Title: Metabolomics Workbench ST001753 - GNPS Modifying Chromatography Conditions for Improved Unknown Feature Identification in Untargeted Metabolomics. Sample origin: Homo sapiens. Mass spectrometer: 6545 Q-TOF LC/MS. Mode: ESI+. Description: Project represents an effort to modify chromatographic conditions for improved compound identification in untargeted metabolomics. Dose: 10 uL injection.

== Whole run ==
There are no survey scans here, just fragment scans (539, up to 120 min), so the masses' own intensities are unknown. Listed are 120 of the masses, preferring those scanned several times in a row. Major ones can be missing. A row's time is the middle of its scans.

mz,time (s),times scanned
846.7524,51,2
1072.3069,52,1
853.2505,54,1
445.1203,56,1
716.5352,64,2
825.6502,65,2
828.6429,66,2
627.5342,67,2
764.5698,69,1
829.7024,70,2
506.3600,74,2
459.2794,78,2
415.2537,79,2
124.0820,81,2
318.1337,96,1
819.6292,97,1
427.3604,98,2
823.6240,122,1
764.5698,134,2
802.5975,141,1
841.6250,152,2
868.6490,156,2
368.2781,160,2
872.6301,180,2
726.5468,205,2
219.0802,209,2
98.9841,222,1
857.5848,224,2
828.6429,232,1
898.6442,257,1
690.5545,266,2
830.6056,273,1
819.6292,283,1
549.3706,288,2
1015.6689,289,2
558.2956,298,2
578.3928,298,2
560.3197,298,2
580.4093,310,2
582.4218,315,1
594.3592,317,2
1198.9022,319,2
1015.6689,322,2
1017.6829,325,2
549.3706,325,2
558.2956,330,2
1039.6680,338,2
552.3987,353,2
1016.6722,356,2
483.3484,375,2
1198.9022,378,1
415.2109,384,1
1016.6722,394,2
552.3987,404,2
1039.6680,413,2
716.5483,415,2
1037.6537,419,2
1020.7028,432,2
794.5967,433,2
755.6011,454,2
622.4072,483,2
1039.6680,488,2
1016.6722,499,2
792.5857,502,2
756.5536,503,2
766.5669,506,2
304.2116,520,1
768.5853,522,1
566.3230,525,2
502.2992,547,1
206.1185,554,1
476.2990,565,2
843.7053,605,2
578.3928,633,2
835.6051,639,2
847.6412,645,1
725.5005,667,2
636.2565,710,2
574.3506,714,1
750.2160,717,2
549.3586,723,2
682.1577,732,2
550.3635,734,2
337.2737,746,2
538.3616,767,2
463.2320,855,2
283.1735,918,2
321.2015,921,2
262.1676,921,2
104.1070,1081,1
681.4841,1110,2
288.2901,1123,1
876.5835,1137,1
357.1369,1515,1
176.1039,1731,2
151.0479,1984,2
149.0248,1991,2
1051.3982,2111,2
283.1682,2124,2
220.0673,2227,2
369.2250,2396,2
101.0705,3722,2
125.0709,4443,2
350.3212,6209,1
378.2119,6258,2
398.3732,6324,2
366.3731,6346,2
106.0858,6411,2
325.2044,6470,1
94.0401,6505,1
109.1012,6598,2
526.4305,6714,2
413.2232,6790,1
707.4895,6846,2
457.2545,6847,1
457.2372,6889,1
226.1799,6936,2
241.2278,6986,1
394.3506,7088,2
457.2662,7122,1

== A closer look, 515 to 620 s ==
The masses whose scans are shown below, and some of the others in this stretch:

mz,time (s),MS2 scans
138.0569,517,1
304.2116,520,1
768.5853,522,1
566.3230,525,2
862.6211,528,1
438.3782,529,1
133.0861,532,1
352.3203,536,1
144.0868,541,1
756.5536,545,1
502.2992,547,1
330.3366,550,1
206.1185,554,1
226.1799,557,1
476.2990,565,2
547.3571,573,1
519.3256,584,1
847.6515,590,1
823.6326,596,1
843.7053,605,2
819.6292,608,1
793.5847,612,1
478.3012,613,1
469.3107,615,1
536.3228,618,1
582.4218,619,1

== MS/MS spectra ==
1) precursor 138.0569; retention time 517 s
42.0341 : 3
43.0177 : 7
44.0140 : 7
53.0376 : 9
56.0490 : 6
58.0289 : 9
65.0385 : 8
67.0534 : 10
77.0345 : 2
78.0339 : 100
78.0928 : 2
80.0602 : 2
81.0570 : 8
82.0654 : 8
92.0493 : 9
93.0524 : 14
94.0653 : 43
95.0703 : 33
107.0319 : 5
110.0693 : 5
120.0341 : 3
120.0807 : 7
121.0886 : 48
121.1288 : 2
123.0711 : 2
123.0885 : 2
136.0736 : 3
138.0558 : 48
Small ions: 94.0653 C6H8N+, 82.0654 C5H8N+, 78.0339 C5H4N+, 58.0289 C2H4NO+. No confident formula. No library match.

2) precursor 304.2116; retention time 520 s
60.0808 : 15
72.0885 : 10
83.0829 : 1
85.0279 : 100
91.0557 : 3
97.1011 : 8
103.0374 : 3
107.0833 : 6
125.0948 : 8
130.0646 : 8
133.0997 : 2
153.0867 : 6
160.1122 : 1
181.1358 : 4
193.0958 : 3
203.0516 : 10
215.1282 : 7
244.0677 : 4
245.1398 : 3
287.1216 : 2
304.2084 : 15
Lipid: CAR 8:0;O (C15H29NO5, [M+H]+).
Peak assignments:
  60.0808 C3H10N+
  85.0279 C4H5O2+
  97.1011 C7H13+
  125.0948 C8H13O+
  130.0646 C9H8N+
  215.1282 C11H19O4+ (C4H11NO lost)
  304.2084 C15H30NO5+ precursor

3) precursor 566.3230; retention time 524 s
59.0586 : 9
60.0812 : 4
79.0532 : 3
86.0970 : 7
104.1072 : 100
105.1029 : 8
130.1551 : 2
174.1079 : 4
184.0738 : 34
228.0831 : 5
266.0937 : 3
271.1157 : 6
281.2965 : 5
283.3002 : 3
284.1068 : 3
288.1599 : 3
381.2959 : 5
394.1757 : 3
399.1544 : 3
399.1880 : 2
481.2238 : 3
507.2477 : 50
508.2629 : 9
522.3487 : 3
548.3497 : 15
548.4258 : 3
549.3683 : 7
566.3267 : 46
Tentatively the lipid LPC 20:4 (C28H50NO7P, [M+Na]+).
Peak assignments:
  60.0812 C3H10N+
  86.0970 C5H12N+
  104.1072 C5H14NO+
  381.2959 C21H42NaO4+
  507.2477 C25H41NaO7P+ (C3H9N lost)
  566.3267 C28H50NNaO7P+ precursor

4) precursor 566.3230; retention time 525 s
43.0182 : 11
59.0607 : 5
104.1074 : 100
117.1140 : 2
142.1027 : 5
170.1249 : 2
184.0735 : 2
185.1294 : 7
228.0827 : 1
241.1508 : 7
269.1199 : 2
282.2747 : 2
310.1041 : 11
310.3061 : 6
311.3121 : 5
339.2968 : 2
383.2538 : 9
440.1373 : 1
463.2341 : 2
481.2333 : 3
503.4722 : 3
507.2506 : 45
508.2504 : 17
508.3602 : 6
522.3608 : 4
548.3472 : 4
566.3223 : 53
Likely the lipid LPC 20:4 (C28H50NO7P, [M+Na]+).
Peak assignments:
  43.0182 C2H3O+
  104.1074 C5H14NO+
  507.2506 C25H41NaO7P+ (C3H9N lost)
  566.3223 C28H50NNaO7P+ precursor

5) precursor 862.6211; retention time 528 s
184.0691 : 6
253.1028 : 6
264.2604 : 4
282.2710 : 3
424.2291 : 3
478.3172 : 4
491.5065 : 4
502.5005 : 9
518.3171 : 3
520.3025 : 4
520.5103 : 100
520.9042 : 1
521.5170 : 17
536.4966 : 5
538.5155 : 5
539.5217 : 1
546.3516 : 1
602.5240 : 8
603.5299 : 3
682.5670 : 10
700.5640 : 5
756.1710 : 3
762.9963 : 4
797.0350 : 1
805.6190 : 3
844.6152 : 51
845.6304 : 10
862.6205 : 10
Ion C46H88NO13+, likely [M+H]+ of C46H87NO13; structure open.
Peak assignments:
  253.1028 C20H13+
  502.5005 C34H64NO+
  520.5103 C34H66NO2+
  538.5155 C34H68NO3+
  844.6152 C46H86NO12+ (H2O lost)
  862.6205 C46H88NO13+ precursor

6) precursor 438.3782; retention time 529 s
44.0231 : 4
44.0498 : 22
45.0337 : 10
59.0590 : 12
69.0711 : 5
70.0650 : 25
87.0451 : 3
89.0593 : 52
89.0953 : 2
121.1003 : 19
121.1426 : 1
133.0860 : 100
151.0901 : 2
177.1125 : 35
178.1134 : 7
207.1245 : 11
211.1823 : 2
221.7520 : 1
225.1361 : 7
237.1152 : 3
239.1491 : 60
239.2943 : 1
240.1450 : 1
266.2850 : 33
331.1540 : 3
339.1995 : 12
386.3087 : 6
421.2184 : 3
Tentative composition C23H52NO6+.
Peak assignments:
  45.0337 C2H5O+
  121.1003 C9H13+
  239.1491 C10H23O6+

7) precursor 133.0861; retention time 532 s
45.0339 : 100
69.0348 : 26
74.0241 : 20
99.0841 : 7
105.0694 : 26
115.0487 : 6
Ion formula C6H13O3+; adduct and structure open.
Peak assignments:
  45.0339 C2H5O+ (C4H8O2 lost)

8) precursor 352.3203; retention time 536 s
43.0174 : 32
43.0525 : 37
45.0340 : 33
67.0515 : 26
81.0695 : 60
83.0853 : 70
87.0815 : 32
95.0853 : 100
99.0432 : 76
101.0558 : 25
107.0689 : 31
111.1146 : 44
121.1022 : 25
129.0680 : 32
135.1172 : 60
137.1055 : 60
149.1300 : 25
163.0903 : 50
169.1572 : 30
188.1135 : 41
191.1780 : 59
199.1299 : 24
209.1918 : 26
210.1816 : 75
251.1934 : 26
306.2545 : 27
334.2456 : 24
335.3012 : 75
Tentative composition C22H42NO2+. Some main peaks are unassigned, so the spectrum may be mixed.

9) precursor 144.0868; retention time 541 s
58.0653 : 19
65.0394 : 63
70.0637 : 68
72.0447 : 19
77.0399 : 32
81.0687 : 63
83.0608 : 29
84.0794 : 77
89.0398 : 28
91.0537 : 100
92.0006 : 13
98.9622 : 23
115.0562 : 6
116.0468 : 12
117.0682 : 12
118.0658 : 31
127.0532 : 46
No confident formula. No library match.

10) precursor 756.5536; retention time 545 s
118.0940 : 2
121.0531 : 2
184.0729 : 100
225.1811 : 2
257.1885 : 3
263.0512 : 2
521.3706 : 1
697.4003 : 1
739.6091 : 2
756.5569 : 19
Level 3: PC 34:3 | C42H78NO8P | [M+H]+.
Peak assignments:
  184.0729 C5H15NO4P+
  756.5569 C42H79NO8P+ precursor

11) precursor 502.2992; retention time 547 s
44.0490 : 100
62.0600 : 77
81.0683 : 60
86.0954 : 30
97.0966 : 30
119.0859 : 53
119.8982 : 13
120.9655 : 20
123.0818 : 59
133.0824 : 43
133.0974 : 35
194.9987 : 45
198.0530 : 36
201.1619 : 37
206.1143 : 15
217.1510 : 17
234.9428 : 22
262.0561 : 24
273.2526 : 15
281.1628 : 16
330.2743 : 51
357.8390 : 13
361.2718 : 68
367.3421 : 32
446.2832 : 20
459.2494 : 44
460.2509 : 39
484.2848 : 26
Neutral losses: C3H6 to 460.2509. Small ions: 119.0859 C9H11+, 86.0954 C5H12N+, 62.0600 C2H8NO+, 44.0490 C2H6N+. No confident formula. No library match.

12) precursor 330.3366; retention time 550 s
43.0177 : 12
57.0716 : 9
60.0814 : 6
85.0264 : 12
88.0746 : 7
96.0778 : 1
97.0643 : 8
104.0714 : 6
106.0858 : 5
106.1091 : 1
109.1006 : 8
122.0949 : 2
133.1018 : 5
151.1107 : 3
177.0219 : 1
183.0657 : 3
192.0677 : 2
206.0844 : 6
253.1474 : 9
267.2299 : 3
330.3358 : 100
Tentative composition C20H44NO2+.

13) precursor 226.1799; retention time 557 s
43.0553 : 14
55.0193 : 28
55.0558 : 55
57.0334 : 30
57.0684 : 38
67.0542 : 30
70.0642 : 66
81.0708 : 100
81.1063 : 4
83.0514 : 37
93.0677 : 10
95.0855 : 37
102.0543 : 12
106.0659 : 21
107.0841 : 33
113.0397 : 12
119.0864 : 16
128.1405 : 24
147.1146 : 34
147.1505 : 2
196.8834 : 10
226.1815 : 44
Tentative composition C13H24NO2+. This spectrum alone may not be enough to confirm it.
Peak assignments:
  43.0553 C3H7+
  57.0334 C3H5O+
  67.0542 C5H7+
  70.0642 C4H8N+
  81.0708 C6H9+
  95.0855 C7H11+
  102.0543 C4H8NO2+
  106.0659 C7H8N+
  119.0864 C9H11+
  226.1815 C13H24NO2+ precursor

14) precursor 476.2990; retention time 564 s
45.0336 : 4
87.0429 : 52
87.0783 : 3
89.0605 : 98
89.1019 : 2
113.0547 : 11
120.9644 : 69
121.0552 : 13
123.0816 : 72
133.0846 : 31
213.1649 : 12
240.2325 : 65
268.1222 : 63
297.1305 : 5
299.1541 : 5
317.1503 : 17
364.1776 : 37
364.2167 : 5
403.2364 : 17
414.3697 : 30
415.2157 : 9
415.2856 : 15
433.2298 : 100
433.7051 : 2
Small ions: 89.0605 C4H9O2+, 87.0429 C4H7O2+. No confident formula. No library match.

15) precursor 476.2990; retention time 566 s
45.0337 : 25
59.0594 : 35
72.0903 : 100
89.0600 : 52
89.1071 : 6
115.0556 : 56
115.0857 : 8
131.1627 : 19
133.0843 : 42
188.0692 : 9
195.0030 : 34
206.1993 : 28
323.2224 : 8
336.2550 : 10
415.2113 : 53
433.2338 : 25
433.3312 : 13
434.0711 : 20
Small ions: 115.0857 C5H11N2O+, 89.1071 C4H13N2+, 89.0600 C4H9O2+, 59.0594 C2H7N2+, 45.0337 C2H5O+. No confident formula. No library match.

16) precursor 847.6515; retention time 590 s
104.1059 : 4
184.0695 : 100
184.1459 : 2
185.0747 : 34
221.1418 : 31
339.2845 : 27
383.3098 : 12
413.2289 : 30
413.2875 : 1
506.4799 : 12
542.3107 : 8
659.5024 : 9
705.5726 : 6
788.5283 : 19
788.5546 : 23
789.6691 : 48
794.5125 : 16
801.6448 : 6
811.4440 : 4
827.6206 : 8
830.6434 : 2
Tentatively the lipid PC 38:2;O (C46H88NO9P, [M+NH4]+).
Peak assignments:
  659.5024 C37H72O7P+
  801.6448 C45H90N2O7P+ (CH2O2 lost)

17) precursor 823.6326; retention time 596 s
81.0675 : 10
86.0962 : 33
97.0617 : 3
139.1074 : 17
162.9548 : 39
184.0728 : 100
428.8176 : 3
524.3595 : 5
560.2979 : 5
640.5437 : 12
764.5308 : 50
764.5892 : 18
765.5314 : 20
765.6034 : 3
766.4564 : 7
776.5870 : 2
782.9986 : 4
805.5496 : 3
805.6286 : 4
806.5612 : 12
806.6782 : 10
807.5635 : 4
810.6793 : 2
Tentative composition C47H88N2O7P+.
Peak assignments:
  86.0962 C5H12N+
  162.9548 C2N2O5P+
  184.0728 C5H15NO4P+
  764.5892 C45H83NO6P+ (C2H5NO lost)

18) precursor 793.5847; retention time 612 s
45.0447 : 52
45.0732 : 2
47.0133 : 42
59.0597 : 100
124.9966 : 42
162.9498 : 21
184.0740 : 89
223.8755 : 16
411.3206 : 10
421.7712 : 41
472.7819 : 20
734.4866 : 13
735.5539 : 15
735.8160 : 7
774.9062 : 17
Ion C45H82N2O7P+, likely [M+H]+ of C45H81N2O7P; structure open.
Peak assignments:
  47.0133 CH3O2+
  59.0597 C2H7N2+
  184.0740 C5H15NO4P+
  735.5539 C43H78NO6P+•

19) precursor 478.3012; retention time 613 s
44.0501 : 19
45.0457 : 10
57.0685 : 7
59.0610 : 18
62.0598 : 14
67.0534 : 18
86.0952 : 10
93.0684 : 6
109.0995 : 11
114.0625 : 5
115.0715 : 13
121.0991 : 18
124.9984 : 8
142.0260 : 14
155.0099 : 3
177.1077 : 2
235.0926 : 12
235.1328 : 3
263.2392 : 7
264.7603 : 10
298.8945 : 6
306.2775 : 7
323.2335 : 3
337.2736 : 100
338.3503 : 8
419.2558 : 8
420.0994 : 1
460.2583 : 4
Small ions: 86.0952 C5H12N+, 62.0598 C2H8NO+, 59.0610 C2H7N2+, 44.0501 C2H6N+. No confident formula. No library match.

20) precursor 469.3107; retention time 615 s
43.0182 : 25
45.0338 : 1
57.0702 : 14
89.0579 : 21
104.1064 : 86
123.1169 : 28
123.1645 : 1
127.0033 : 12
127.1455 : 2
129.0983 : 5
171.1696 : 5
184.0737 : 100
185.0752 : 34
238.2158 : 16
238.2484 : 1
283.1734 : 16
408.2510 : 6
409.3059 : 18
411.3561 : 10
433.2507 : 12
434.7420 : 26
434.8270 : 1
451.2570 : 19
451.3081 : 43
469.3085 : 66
Small ions: 127.0033 C5H3O4+, 123.1169 C9H15+, 104.1064 C5H14NO+, 57.0702 C4H9+, 43.0182 C2H3O+. No confident formula. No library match.

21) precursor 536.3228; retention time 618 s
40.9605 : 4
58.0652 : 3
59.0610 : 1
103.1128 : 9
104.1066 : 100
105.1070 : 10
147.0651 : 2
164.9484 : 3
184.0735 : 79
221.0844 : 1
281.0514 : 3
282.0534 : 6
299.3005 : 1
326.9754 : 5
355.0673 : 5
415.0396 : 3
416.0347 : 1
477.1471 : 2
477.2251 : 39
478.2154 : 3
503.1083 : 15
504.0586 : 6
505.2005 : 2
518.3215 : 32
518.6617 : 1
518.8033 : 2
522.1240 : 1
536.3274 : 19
Small ions: 104.1066 C5H14NO+, 103.1128 C6H15O+. No confident formula. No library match.

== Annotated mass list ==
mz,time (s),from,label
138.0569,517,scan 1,no label
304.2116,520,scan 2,"CAR 8:0;O, C15H29NO5 [M+H]+"
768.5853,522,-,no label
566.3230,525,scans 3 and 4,"likely LPC 20:4, C28H50NO7P [M+Na]+"
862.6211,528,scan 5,probably C46H87NO13 [M+H]+
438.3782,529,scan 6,tentatively C23H52NO6+
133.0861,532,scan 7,C6H13O3+
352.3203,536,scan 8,tentatively C22H42NO2+ (the spectrum may be mixed)
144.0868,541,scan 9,no label
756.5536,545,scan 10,"PC 34:3, C42H78NO8P [M+H]+"
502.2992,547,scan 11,no label
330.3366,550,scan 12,tentatively C20H44NO2+
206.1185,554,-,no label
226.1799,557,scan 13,tentatively C13H24NO2+
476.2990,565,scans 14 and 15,no label
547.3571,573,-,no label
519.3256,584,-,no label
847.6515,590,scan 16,"tentatively PC 38:2;O, C46H88NO9P [M+NH4]+"
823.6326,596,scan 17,tentatively C47H88N2O7P+
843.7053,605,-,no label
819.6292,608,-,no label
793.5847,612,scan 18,probably C45H81N2O7P [M+H]+
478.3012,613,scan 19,no label
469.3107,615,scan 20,no label
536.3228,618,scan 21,no label
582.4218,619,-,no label